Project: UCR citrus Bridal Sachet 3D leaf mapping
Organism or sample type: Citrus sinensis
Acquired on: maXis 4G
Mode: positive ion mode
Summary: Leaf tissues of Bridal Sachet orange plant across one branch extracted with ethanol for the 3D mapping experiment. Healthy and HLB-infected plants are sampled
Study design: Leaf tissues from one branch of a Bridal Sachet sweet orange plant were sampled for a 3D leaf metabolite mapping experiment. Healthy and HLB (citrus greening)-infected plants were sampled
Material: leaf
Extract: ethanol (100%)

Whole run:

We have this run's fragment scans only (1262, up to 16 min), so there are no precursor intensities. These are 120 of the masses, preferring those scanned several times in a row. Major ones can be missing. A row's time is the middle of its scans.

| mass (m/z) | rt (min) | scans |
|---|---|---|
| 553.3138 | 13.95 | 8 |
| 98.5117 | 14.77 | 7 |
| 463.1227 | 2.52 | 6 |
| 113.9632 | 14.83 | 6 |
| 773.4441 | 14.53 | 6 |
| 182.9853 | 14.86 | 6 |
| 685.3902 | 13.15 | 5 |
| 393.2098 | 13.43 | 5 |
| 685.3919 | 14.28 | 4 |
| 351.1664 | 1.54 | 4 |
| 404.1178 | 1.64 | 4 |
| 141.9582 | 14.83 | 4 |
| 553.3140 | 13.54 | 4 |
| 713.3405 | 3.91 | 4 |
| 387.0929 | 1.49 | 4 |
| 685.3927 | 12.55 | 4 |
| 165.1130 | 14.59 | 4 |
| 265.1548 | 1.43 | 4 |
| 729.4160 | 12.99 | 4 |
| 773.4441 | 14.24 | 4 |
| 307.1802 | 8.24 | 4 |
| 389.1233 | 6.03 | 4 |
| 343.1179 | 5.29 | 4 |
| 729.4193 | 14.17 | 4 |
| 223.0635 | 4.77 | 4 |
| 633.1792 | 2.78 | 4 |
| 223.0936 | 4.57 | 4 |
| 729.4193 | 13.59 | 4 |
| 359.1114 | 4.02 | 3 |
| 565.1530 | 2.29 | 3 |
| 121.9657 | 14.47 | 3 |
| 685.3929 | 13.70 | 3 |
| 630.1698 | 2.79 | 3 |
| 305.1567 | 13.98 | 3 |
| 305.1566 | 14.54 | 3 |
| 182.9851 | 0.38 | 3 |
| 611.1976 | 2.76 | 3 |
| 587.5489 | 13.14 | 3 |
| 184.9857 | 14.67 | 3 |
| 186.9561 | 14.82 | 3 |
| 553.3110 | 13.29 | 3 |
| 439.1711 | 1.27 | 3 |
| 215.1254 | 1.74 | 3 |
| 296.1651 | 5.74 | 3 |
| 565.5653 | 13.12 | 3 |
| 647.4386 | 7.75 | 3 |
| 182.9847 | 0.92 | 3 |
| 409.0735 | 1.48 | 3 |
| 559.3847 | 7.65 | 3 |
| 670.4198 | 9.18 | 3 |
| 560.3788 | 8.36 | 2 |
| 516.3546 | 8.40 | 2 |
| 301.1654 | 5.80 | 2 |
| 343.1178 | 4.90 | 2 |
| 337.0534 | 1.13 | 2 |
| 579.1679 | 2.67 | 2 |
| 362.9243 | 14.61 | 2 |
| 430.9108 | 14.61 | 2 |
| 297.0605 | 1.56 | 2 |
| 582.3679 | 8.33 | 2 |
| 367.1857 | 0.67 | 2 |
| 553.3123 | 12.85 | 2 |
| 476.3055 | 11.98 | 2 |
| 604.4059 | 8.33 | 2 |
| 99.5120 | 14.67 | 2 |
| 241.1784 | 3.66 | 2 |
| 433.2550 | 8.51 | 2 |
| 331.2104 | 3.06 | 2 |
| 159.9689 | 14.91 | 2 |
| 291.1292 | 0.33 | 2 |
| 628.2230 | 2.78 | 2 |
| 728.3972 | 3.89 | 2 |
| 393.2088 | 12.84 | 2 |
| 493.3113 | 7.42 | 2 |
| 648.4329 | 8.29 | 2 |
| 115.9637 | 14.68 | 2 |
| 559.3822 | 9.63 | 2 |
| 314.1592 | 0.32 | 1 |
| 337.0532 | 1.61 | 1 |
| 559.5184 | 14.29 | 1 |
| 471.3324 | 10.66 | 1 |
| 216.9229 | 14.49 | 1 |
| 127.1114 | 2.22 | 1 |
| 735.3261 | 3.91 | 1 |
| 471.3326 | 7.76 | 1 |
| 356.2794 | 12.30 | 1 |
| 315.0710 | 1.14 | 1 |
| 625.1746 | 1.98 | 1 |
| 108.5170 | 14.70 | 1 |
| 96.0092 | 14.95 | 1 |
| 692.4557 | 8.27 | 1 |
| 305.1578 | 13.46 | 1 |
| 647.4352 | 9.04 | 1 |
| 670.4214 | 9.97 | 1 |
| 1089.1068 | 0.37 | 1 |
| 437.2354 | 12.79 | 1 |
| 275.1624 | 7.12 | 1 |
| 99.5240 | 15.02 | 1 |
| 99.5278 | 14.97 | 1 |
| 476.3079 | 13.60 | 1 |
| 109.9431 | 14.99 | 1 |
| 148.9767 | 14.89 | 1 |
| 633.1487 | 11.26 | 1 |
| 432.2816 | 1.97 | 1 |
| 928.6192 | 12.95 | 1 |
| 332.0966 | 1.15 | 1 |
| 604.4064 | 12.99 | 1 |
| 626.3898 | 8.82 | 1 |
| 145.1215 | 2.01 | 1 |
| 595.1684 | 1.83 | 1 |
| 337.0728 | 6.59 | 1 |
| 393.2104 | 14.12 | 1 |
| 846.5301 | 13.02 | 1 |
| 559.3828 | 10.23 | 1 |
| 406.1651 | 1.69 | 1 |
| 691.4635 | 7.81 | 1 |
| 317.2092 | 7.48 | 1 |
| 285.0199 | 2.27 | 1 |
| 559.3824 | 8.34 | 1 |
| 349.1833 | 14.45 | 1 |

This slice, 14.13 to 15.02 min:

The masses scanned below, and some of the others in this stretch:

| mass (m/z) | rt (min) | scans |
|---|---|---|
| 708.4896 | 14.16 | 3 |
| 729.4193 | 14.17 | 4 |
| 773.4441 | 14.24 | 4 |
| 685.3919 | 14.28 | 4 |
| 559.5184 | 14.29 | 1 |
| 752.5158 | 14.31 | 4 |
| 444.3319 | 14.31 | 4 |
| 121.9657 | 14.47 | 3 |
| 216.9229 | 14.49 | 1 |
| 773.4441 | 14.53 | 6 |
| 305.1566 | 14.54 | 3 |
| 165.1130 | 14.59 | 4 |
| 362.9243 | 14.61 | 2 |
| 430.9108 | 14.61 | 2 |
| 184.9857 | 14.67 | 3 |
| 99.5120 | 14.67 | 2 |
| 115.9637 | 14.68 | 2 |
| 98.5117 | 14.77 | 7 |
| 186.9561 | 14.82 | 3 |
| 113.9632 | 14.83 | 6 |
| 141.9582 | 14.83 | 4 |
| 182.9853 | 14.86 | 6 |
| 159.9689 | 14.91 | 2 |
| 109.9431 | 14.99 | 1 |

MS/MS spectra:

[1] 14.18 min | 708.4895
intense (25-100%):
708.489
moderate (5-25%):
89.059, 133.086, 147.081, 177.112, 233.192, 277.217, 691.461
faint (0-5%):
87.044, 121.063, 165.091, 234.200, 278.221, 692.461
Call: The ion is C36H70NO12+. (p = 0.98).
Peaks:
- m/z 87.044 C4H7O2+
- m/z 89.059 C4H9O2+
- m/z 121.063 C8H9O+
- m/z 133.086 C6H13O3+
- m/z 147.081 C10H11O+
- m/z 165.091 C10H13O2+
- m/z 177.112 C8H17O4+
- m/z 277.217 C18H29O2+
- m/z 691.461 C36H67O12+ loss of NH3
- m/z 692.461 C35H66NO12+ loss of CH4

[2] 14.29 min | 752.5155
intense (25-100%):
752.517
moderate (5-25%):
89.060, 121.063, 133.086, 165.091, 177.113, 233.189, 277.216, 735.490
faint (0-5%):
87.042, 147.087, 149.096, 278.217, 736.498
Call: The ion is C38H74NO13+. (p = 0.99).
Peaks:
- m/z 89.060 C4H9O2+
- m/z 121.063 C8H9O+
- m/z 133.086 C6H13O3+
- m/z 149.096 C10H13O+
- m/z 165.091 C10H13O2+
- m/z 277.216 C18H29O2+
- m/z 735.490 C38H71O13+ loss of NH3
- m/z 752.517 precursor

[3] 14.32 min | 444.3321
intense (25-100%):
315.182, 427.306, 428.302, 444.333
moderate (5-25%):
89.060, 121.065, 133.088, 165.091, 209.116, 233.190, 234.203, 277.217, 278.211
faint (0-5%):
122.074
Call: The ion is C24H46NO6+. (p = 1.00). Likely class: Benzene and substituted derivatives.
Peaks:
- m/z 121.065 C8H9O+
- m/z 165.091 C10H13O2+
- m/z 209.116 C12H17O3+
- m/z 315.182 C16H27O6+ loss of C8H19N
- m/z 427.306 C24H43O6+ loss of NH3
- m/z 428.302 C23H42NO6+ loss of CH4
- m/z 444.333 precursor

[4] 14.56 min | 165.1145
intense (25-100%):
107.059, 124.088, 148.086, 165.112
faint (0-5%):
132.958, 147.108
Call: The ion is C8H13N4+. (p = 1.00).
Peaks:
- m/z 107.059 C6H7N2+ loss of C2H6N2
- m/z 124.088 C6H10N3+ loss of C2H3N
- m/z 148.086 C8H10N3+ loss of NH3
- m/z 165.112 precursor

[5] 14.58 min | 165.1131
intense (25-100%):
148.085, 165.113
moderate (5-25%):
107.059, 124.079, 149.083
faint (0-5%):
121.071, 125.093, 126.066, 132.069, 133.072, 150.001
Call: Ion C8H13N4+, likely [M+H]+ of C8H12N4; structure open. (p = 0.73).
Chance of each structure for C8H12N4 [M+H]+:
- cyclooctane-1,3,5,7-tetraimine, N=C1CC(=N)CC(=N)CC(=N)C1, p=11%
- 1-(5,6-dimethylpyridazin-3-yl)ethylidenehydrazine, CC(=NN)c1cc(C)c(C)nn1, p=4%
- something else, p=85%
Peaks:
- m/z 107.059 C6H7N2+ loss of C2H6N2
- m/z 148.085 C8H10N3+ loss of NH3
- m/z 149.083 C7H9N4+ loss of CH4
- m/z 165.113 precursor

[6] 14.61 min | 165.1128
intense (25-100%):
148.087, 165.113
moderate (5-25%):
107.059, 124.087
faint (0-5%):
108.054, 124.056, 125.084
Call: The ion is C8H13N4+. (p = 1.00).
Peaks:
- m/z 107.059 C6H7N2+ loss of C2H6N2
- m/z 108.054 C5H6N3+ loss of C3H7N
- m/z 124.087 C6H10N3+ loss of C2H3N
- m/z 148.087 C8H10N3+ loss of NH3
- m/z 165.113 precursor

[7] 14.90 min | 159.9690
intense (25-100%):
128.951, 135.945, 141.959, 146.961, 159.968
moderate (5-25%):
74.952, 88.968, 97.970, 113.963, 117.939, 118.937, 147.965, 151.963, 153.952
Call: Likely inorganic or metal-containing ion. (p = 0.80)

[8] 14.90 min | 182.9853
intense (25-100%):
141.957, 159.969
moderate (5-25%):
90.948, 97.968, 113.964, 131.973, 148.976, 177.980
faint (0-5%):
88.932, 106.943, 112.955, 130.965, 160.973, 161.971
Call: Likely inorganic or metal-containing ion. (p = 0.80)

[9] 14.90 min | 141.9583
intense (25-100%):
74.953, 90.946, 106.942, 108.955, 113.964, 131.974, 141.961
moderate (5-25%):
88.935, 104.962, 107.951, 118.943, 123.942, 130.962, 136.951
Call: Likely inorganic or metal-containing ion. A better scan would help confirm this. (p = 0.78)

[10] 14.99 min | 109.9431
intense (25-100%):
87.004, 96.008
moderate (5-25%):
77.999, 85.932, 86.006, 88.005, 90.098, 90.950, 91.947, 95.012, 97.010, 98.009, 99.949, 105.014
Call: Unassigned.

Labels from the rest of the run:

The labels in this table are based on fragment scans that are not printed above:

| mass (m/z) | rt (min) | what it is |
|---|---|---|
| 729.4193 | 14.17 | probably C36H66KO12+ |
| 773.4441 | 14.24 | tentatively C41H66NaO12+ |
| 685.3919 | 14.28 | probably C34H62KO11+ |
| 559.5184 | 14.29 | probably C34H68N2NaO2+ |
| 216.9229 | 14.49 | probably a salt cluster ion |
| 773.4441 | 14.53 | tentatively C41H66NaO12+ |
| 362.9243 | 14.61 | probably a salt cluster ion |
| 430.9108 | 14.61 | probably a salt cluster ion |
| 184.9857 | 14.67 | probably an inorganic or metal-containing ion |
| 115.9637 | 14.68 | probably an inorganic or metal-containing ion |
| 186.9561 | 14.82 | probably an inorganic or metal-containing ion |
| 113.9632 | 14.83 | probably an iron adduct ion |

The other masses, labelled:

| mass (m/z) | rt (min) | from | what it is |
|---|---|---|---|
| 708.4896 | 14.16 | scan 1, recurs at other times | C36H70NO12+ (perhaps background, or a peak's tail) |
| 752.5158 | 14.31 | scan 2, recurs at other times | C38H74NO13+ (perhaps background, or a peak's tail) |
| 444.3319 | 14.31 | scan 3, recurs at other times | C24H46NO6+ (perhaps background, or a peak's tail) |
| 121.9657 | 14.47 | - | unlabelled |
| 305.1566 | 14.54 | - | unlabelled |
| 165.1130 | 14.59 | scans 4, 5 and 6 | probably C8H12N4 [M+H]+ |
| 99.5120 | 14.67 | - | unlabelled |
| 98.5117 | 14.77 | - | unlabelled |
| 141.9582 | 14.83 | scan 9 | probably an inorganic or metal-containing ion |
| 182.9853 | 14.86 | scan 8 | probably an inorganic or metal-containing ion |
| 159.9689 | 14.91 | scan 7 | probably an inorganic or metal-containing ion |
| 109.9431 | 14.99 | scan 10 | unlabelled |